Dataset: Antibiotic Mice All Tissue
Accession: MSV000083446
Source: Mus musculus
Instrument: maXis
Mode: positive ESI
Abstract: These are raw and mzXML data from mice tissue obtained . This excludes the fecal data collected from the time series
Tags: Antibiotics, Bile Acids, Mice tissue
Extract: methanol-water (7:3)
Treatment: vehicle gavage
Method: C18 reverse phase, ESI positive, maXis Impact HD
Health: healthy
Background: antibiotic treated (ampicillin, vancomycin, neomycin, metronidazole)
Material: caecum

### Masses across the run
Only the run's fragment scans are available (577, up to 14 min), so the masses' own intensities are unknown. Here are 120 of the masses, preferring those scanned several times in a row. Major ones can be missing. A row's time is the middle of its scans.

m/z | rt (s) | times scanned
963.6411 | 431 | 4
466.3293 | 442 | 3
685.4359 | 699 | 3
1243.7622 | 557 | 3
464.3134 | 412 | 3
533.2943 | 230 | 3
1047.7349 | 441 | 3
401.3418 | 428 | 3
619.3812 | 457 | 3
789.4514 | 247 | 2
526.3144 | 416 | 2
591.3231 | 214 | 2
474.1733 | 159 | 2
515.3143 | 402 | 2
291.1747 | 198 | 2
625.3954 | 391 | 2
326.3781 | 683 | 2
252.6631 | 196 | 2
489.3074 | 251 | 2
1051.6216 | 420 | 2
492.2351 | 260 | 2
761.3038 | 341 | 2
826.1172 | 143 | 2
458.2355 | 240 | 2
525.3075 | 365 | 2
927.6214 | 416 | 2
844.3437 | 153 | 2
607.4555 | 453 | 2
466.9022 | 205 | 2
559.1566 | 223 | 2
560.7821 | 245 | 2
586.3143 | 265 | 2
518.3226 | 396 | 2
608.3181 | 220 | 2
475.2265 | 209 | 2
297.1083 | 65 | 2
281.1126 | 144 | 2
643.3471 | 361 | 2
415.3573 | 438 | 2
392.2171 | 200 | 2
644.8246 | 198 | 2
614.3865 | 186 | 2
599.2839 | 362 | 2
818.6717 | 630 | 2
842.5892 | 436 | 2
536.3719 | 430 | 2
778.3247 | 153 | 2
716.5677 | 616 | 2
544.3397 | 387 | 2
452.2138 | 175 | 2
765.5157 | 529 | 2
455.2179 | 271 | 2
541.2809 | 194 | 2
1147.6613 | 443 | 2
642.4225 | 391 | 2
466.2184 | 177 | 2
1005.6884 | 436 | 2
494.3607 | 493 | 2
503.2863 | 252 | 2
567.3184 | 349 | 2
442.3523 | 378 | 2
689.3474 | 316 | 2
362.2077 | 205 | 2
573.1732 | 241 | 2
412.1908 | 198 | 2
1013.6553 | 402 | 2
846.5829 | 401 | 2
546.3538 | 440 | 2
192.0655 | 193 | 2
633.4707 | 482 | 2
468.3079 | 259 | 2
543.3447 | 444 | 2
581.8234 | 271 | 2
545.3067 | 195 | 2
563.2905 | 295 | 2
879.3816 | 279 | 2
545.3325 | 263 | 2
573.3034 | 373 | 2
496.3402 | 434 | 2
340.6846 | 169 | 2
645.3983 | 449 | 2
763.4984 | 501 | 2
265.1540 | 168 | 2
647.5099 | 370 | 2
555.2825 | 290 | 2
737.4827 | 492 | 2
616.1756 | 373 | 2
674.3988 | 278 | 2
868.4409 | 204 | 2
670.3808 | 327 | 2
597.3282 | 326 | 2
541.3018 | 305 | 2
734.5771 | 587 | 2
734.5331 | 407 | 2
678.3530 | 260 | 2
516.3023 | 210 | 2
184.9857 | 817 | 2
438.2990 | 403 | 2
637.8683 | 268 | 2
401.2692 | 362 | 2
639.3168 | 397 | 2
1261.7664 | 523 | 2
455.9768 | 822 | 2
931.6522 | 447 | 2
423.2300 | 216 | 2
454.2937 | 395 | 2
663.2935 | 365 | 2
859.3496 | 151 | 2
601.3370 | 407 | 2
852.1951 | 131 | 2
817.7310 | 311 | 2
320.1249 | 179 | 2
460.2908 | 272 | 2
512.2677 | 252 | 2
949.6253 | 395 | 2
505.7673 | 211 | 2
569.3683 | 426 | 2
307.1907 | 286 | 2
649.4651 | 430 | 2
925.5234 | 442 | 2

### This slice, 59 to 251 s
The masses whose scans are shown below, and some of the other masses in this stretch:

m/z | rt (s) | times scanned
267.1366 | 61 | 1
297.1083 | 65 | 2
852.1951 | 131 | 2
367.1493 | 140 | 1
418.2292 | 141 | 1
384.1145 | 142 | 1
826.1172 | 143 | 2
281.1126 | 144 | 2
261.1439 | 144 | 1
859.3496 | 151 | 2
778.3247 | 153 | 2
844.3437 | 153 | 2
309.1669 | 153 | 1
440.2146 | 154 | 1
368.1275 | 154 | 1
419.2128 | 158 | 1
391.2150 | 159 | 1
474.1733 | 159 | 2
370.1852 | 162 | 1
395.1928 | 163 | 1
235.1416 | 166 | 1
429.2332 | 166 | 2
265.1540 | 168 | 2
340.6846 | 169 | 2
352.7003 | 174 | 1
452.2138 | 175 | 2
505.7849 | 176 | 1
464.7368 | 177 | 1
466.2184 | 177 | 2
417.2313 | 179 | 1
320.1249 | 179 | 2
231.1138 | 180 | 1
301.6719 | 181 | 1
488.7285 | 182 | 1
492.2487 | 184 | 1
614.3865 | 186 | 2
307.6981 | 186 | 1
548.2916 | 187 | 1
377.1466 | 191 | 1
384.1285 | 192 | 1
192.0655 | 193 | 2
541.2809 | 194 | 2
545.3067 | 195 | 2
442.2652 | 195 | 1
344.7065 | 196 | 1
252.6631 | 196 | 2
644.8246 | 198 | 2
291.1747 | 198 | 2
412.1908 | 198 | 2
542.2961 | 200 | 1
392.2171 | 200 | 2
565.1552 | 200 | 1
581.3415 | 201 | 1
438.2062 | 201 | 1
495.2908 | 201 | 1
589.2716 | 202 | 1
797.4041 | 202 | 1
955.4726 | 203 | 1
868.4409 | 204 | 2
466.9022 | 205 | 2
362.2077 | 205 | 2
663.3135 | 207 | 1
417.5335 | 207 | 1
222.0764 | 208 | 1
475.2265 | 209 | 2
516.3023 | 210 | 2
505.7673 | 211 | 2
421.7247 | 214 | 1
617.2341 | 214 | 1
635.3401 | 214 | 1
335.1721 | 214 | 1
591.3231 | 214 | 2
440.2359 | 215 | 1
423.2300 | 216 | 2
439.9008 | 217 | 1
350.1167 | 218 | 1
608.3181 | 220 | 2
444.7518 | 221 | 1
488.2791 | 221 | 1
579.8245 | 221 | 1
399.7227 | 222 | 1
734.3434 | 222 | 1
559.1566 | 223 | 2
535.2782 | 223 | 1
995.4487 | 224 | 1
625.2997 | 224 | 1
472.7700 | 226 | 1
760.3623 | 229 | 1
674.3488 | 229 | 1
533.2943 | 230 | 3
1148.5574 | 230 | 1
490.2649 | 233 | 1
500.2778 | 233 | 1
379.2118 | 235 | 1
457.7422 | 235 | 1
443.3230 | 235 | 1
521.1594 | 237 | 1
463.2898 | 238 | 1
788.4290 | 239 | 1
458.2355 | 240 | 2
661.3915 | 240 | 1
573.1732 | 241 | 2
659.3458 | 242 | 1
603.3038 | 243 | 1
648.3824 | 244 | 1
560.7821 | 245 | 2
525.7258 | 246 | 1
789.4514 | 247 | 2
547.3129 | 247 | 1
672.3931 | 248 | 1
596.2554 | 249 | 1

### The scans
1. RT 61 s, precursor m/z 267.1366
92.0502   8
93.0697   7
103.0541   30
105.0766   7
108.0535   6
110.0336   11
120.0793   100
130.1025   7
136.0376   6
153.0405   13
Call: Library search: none. No formula scored well. By mass alone: 103.0541 C8H7+, 93.0697 C7H9+.

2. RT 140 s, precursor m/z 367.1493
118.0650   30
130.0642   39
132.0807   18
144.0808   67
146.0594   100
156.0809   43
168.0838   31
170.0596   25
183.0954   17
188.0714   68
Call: [M+H]+ of C17H22N2O7; probably 1-beta-D-Glucopyranosyl-L-tryptophan, NC(Cc1cn(C2OC(CO)C(O)C(O)C2O)c2ccccc12)C(=O)O or a near isomer. Class: Nucleoside and nucleotide analogues.
Ranked candidates for C17H22N2O7 [M+H]+: 1-beta-D-Glucopyranosyl-L-tryptophan, NC(Cc1cn(C2OC(CO)C(O)C(O)C2O)c2ccccc12)C(=O)O: 33% | Tryptophan 2-C-mannoside, NC(Cc1c(C2OC(CO)C(O)C(O)C2O)[nH]c2ccccc12)C(=O)O: 25% | NC(Cc1c[nH]c2ccccc12)C(=O)OC1C(O)OC(CO)C(O)C1O: 5% | O=C(O)C(Cc1c[nH]c2ccccc12)NC1OC(CO)C(O)C(O)C1O: 3% | other: 34%
Peaks: 118.0650 C8H8N+ | 130.0642 C9H8N+ | 132.0807 C9H10N+ | 144.0808 C10H10N+ | 146.0594 C9H8NO+ | 156.0809 C11H10N+ | 170.0596 C11H8NO+

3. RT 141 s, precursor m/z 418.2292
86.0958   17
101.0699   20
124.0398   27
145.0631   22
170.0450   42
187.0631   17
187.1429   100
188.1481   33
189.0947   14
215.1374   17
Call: Ion C17H32N5O7+, likely [M+H]+ of C17H31N5O7; structure open. Class: Polypeptides. A better scan would help confirm this.
Peaks: 86.0958 C5H12N+ | 101.0699 C4H9N2O+ | 124.0398 C6H6NO2+ | 145.0631 C8H7N3+• | 187.0631 C11H9NO2+•

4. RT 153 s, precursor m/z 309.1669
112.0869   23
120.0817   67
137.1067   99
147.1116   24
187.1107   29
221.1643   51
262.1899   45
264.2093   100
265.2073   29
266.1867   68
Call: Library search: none. No formula scored well. By mass alone: 137.1067 C8H13N2+, 112.0869 C5H10N3+.

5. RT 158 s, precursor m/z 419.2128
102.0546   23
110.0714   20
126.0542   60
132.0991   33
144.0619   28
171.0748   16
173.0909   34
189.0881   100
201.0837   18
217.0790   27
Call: Ion formula C17H31N4O8+; adduct and structure open. A better scan would help confirm this.

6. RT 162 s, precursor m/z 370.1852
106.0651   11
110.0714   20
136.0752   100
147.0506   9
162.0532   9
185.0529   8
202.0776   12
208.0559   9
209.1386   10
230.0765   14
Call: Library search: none. No formula scored well. By mass alone: 106.0651 C7H8N+.

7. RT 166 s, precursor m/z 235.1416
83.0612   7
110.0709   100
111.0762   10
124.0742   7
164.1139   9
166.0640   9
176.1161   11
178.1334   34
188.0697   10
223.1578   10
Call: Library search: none. No formula scored well.

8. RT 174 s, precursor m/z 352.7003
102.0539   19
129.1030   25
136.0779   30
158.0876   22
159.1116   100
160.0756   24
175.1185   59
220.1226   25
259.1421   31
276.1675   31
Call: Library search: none. No formula scored well.

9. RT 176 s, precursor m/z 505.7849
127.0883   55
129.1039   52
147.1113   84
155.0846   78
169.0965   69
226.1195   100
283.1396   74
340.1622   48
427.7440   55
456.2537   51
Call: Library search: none. No formula scored well. By mass alone: 155.0846 C12H11+.

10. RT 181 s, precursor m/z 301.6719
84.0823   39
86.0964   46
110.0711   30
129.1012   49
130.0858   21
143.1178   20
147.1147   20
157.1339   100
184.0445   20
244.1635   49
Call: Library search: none. No formula scored well. By mass alone: 86.0964 C5H12N+.

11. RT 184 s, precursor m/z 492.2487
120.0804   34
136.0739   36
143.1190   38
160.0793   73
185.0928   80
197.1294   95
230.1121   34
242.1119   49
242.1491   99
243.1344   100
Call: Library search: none. No formula scored well.

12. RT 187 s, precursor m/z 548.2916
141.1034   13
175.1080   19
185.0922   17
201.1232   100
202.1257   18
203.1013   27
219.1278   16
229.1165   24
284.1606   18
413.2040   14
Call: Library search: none. No formula scored well.

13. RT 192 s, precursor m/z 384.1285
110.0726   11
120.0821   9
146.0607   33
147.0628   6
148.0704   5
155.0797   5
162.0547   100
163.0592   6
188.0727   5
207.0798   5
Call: Tentative composition C17H22NO9+.
Peaks: 146.0607 C9H8NO+ | 162.0547 C9H8NO2+ | 207.0798 C15H11O+

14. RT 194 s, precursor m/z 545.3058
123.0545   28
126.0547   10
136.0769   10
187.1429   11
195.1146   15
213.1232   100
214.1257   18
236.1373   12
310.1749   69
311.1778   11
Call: Ion C27H41N6O6+, likely [M+H]+ of C27H40N6O6; structure open.
Peaks: 123.0545 C6H7N2O+ | 126.0547 C6H8NO2+ | 213.1232 C10H17N2O3+ | 310.1749 C15H24N3O4+

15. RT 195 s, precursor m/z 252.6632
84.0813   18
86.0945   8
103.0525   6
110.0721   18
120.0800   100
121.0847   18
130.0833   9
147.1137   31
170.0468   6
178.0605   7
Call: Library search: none. No formula scored well.

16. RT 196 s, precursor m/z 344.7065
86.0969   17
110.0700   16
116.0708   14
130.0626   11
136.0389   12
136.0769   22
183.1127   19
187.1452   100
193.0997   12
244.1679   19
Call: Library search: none. No formula scored well. By mass alone: 116.0708 C5H10NO2+, 86.0969 C5H12N+.

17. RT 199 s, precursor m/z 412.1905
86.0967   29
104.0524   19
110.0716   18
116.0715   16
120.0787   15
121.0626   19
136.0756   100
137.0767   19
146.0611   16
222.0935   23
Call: Tentative composition C19H30N3O5S+.
Ranked candidates for C19H29N3O5S [M+H]+: Tyr-Met-Val, CSCCC(NC(=O)C(N)Cc1ccc(O)cc1)C(=O)NC(C(=O)O)C(C)C: 15% | Met-Tyr-Val, CSCCC(N)C(=O)NC(Cc1ccc(O)cc1)C(=O)NC(C(=O)O)C(C)C: 3% | other: 82%
Peaks: 86.0967 C5H12N+ | 104.0524 C4H10NS+ | 110.0716 C5H8N3+ | 121.0626 C6H7N3+• | 136.0756 C8H10NO+ | 222.0935 C12H16NOS+

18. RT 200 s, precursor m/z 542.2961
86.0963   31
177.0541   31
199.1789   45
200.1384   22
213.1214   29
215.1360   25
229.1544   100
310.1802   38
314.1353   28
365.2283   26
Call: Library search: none. No formula scored well. By mass alone: 86.0963 C5H12N+.

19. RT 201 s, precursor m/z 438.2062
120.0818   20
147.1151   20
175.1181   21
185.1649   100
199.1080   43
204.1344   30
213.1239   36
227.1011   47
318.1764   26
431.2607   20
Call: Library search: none. No formula scored well.

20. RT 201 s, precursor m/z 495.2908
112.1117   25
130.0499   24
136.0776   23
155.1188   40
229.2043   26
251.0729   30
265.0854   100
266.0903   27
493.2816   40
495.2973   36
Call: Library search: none. No formula scored well. By mass alone: 130.0499 C5H8NO3+, 112.1117 C7H14N+.

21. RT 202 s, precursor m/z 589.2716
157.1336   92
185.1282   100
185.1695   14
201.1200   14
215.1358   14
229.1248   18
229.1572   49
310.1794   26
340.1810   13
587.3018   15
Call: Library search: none. No formula scored well. By mass alone: 157.1336 C8H17N2O+.

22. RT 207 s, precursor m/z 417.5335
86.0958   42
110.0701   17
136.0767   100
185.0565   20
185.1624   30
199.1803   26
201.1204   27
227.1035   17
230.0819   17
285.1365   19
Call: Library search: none. No formula scored well. By mass alone: 86.0958 C5H12N+.

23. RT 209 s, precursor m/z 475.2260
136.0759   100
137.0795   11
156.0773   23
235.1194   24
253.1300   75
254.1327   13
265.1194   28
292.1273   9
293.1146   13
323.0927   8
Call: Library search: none. No formula scored well. By mass alone: 136.0759 C8H10NO+.

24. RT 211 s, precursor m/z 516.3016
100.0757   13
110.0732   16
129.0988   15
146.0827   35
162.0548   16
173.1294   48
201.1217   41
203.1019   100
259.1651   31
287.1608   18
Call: Ion C23H42N5O8+, likely [M+H]+ of C23H41N5O8; structure open. A better scan would help confirm this.
Peaks: 100.0757 C5H10NO+ | 146.0827 C9H10N2+• | 162.0548 C9H8NO2+ | 203.1019 C8H15N2O4+ | 259.1651 C12H23N2O4+ | 287.1608 C13H23N2O5+

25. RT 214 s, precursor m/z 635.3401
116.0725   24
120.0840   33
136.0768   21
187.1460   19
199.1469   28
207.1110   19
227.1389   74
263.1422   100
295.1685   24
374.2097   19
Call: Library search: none. No formula scored well.

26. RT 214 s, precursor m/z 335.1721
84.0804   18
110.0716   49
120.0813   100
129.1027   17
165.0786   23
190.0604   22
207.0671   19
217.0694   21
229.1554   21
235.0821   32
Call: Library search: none. Tentative formulas, best first: C16H23N4O4+ 0.20. By mass alone: 129.1027 C6H13N2O+, 84.0804 C5H10N+.

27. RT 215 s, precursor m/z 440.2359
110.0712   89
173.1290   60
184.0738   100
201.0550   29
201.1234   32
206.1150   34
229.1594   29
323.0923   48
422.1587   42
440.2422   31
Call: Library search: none. No formula scored well. By mass alone: 110.0712 C5H8N3+.

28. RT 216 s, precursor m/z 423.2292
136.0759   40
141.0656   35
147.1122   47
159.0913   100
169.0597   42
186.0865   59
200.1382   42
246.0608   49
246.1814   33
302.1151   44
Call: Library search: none. No formula scored well. By mass alone: 169.0597 C7H9N2O3+, 159.0913 C10H11N2+, 147.1122 C6H15N2O2+, 141.0656 C6H9N2O2+, 136.0759 C8H10NO+.

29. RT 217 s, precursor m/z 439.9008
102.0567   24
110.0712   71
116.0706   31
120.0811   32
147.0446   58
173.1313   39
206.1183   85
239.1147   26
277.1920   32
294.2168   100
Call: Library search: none. No formula scored well. By mass alone: 116.0706 C5H10NO2+, 110.0712 C5H8N3+.

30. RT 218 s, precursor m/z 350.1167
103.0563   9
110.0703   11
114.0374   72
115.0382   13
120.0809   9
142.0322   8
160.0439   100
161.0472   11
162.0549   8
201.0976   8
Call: Tentative composition C16H20N3O4S+.

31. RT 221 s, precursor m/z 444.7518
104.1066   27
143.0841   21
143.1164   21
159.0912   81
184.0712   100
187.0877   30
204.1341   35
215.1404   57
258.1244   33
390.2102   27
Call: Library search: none. No formula scored well. By mass alone: 159.0912 C10H11N2+, 104.1066 C5H14NO+.

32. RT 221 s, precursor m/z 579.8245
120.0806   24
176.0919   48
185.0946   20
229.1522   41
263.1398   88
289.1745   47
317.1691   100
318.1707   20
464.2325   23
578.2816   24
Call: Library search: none. No formula scored well.

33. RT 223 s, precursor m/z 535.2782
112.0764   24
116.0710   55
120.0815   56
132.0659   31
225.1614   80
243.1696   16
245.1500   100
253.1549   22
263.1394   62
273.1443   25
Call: Ion C26H39N4O8+, likely [M+H]+ of C26H38N4O8; structure open. Class: Polypeptides.
Peaks: 112.0764 C6H10NO+ | 116.0710 C5H10NO2+ | 132.0659 C5H10NO3+ | 243.1696 C12H23N2O3+ | 245.1500 C11H21N2O4+ | 253.1549 C13H21N2O3+ | 263.1394 C14H19N2O3+ | 273.1443 C12H21N2O5+

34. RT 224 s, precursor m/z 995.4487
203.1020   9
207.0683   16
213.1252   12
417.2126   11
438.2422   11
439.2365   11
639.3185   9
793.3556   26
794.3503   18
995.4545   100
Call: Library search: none. No formula scored well.

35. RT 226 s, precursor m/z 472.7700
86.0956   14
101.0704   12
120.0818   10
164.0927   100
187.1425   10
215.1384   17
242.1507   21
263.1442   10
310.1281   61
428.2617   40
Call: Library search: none. No formula scored well. By mass alone: 101.0704 C4H9N2O+, 86.0956 C5H12N+.

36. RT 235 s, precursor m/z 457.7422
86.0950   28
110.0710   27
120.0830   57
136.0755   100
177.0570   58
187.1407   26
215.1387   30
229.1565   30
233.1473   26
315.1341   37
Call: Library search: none. No formula scored well. By mass alone: 136.0755 C8H10NO+, 110.0710 C5H8N3+.

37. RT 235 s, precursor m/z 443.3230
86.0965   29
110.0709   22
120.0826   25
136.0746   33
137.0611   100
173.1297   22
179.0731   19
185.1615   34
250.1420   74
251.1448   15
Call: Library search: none. No formula scored well. By mass alone: 110.0709 C5H8N3+, 86.0965 C5H12N+.

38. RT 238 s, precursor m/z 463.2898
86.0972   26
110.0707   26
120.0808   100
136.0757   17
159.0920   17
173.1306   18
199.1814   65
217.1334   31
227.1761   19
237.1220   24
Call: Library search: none. No formula scored well. By mass alone: 159.0920 C10H11N2+, 136.0757 C8H10NO+, 110.0707 C5H8N3+.

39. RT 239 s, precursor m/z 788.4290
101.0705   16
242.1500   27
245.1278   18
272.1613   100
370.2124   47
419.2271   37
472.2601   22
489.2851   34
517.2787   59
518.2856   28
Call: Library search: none. No formula scored well. By mass alone: 101.0705 C4H9N2O+.

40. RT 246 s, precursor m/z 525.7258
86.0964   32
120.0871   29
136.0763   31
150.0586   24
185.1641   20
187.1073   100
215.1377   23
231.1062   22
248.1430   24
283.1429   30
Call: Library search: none. No formula scored well. By mass alone: 136.0763 C8H10NO+, 86.0964 C5H12N+.

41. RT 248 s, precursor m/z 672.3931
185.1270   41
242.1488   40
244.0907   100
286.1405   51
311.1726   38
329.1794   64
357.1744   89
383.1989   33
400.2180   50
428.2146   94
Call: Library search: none. No formula scored well.

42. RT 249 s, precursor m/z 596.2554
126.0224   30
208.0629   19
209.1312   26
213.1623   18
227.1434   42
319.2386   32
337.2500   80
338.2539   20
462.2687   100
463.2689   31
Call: Tentatively 3-Sulfocholyltaurine, CC(CCC(=O)NCCS(=O)(=O)O)C1CCC2C3C(O)CC4CC(OS(=O)(=O)O)CCC4(C)C3CC(O)C12C or a related isomer (C26H45NO10S2, [M+H]+). Class: Steroids and steroid derivatives.
Ranked candidates for C26H45NO10S2 [M+H]+: 3-Sulfocholyltaurine, CC(CCC(=O)NCCS(=O)(=O)O)C1CCC2C3C(O)CC4CC(OS(=O)(=O)O)CCC4(C)C3CC(O)C12C: 40% | CC(CCC(=O)NCCS(=O)(=O)O)C1CCC2C3C(OS(=O)(=O)O)CC4CC(O)CCC4(C)C3CC(O)C12C: 13% | CC(CCC(=O)NCCS(=O)(=O)O)C1CCC2C3C(OS(=O)(=O)O)C(O)C4CC(O)CCC4(C)C3CCC12C: 6% | other: 41%
Peaks: 126.0224 C2H8NO3S+ | 208.0629 C7H14NO4S+ | 209.1312 C16H17+ | 227.1434 C16H19O+

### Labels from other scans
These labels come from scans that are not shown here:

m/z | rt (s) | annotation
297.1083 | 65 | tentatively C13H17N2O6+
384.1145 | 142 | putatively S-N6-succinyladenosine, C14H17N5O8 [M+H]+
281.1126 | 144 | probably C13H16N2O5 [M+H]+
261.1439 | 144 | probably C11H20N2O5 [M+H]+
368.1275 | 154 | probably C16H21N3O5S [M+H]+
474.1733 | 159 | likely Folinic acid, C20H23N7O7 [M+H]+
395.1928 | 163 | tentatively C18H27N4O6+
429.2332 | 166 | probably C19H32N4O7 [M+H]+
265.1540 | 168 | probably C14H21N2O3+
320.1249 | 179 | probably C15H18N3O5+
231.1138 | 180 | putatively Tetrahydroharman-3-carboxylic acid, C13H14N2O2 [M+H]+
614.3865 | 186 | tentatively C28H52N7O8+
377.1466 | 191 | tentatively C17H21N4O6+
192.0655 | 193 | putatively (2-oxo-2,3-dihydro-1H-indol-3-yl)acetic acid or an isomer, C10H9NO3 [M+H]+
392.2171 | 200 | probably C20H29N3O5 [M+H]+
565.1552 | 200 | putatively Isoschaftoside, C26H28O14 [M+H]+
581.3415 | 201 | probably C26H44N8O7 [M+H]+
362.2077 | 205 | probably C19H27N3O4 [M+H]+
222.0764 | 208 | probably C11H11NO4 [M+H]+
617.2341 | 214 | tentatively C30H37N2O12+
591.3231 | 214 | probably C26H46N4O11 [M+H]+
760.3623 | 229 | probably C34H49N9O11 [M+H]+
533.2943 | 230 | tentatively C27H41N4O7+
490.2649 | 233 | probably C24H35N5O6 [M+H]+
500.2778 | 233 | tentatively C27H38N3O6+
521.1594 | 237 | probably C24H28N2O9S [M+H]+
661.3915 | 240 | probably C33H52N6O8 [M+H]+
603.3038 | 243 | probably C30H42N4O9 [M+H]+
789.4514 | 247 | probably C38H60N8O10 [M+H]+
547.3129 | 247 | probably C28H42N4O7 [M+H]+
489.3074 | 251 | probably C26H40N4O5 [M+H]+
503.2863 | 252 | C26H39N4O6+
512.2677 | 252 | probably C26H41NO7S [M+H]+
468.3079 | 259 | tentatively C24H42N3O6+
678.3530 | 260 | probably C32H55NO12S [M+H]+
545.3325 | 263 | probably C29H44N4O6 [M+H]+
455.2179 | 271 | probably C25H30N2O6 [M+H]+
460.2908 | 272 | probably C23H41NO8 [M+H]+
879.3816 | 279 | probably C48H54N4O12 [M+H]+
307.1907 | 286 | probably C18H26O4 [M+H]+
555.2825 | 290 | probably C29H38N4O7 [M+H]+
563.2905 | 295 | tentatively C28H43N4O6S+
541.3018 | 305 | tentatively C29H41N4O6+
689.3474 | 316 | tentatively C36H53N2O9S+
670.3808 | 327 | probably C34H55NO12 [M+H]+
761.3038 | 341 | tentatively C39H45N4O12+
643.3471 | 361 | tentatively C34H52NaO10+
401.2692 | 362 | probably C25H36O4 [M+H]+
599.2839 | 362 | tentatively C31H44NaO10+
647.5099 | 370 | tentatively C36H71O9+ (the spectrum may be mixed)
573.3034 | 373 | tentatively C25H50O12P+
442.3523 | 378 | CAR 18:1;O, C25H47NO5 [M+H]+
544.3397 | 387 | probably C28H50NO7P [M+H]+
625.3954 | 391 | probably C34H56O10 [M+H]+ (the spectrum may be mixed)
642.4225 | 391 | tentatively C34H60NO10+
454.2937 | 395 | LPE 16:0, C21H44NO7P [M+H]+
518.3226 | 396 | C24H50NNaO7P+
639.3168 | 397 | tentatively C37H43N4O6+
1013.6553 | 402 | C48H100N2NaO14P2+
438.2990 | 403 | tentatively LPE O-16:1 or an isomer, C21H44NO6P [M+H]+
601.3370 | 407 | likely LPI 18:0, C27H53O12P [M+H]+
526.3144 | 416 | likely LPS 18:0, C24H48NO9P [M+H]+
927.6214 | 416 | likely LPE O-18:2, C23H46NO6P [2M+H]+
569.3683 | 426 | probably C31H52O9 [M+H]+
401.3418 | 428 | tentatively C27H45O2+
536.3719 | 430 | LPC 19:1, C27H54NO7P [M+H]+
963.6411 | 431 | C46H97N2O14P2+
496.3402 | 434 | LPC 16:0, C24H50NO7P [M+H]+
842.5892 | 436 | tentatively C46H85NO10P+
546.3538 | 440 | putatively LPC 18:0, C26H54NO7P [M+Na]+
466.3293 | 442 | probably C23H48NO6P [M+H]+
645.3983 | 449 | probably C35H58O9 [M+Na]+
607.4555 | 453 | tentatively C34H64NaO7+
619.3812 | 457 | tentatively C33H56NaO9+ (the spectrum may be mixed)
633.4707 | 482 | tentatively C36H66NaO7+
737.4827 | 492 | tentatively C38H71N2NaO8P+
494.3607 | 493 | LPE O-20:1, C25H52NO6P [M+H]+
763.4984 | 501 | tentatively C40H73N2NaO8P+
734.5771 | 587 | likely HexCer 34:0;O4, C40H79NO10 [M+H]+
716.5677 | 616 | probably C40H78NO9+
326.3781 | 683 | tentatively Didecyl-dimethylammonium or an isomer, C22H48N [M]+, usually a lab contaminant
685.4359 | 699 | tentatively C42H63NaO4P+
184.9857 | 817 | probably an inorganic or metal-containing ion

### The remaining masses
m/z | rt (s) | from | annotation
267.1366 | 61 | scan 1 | unassigned
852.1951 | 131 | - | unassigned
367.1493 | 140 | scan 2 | likely 1-beta-D-Glucopyranosyl-L-tryptophan or an isomer, C17H22N2O7 [M+H]+
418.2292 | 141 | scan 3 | probably C17H31N5O7 [M+H]+
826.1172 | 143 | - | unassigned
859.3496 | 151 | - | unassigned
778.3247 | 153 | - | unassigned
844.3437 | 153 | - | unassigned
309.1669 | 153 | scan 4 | unassigned
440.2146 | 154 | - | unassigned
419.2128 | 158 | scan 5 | probably C17H31N4O8+
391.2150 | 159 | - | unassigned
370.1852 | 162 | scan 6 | unassigned
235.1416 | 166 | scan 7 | unassigned
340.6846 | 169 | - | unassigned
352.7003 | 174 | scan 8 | unassigned
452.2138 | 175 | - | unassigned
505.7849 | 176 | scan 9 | unassigned
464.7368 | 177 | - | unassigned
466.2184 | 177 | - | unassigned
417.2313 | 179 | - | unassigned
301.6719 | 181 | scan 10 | unassigned
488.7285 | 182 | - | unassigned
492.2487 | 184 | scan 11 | unassigned
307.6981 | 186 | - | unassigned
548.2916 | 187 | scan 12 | unassigned
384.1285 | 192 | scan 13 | tentatively C17H22NO9+
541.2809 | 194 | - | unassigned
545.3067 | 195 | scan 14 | probably C27H40N6O6 [M+H]+
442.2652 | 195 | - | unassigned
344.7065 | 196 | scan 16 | unassigned
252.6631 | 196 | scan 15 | unassigned
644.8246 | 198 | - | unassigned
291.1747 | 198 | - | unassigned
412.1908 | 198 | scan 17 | tentatively C19H30N3O5S+
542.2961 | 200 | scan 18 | unassigned
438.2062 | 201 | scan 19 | unassigned
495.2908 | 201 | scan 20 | unassigned
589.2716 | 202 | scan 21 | unassigned
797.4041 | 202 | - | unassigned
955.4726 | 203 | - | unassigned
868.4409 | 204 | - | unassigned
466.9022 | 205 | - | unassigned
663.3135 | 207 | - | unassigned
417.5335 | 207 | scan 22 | unassigned
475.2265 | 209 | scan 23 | unassigned
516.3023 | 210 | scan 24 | probably C23H41N5O8 [M+H]+
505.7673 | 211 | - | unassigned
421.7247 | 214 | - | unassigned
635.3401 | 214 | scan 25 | unassigned
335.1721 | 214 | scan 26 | unassigned
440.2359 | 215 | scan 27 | unassigned
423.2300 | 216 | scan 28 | unassigned
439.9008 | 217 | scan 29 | unassigned
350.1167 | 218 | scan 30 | tentatively C16H20N3O4S+
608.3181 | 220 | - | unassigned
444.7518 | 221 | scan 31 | unassigned
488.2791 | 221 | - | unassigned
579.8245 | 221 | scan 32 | unassigned
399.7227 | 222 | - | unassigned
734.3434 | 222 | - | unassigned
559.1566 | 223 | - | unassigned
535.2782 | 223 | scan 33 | probably C26H38N4O8 [M+H]+
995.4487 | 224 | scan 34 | unassigned
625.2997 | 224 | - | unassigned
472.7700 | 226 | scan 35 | unassigned
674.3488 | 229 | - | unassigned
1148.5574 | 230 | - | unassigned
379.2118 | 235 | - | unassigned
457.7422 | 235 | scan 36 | unassigned
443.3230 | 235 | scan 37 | unassigned
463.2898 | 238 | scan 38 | unassigned
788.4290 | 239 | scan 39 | unassigned
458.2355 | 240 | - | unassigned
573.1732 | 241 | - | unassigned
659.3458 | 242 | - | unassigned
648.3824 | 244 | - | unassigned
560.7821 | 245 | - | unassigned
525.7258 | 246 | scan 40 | unassigned
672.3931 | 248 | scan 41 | unassigned
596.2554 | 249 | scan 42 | tentatively 3-Sulfocholyltaurine or an isomer, C26H45NO10S2 [M+H]+
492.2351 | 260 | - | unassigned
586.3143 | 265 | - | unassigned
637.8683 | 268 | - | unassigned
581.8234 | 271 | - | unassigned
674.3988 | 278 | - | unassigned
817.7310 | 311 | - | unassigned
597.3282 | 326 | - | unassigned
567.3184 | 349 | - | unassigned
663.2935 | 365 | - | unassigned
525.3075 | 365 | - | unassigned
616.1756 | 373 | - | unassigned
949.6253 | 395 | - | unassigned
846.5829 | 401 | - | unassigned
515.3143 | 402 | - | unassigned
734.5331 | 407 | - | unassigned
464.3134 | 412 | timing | probably [M+H]+ of the molecule that gives 927.6214 (likely LPE O-18:2)
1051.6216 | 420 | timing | probably [2M+H]+ of the molecule that gives 526.3144 (likely LPS 18:0)
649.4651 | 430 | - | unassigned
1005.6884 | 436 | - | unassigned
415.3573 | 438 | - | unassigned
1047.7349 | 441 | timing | probably [2M+H]+ of the molecule that gives 546.3538 (putatively LPC 18:0)
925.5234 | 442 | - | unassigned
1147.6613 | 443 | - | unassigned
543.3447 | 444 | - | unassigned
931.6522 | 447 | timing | probably [2M+H]+ of the molecule that gives 466.3293 (C23H48NO6P)
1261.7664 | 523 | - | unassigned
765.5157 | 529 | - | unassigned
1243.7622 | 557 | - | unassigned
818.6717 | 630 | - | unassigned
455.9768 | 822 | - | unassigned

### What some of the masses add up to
- At 416 s, 2 masses probably come from one molecule, likely LPS 18:0 (C24H48NO9P): 526.3144 [M+H]+ and 1051.6216 [2M+H]+.
- At 416 s, 2 masses probably come from one molecule, likely LPE O-18:2 (C23H46NO6P): 927.6214 [2M+H]+ and 464.3134 [M+H]+.
- At 440 s, 2 masses probably come from one molecule, putatively LPC 18:0 (C26H54NO7P): 546.3538 [M+Na]+ and 1047.7349 [2M+H]+.
- At 442 s, 2 masses probably come from one molecule, C23H48NO6P: 466.3293 [M+H]+ and 931.6522 [2M+H]+.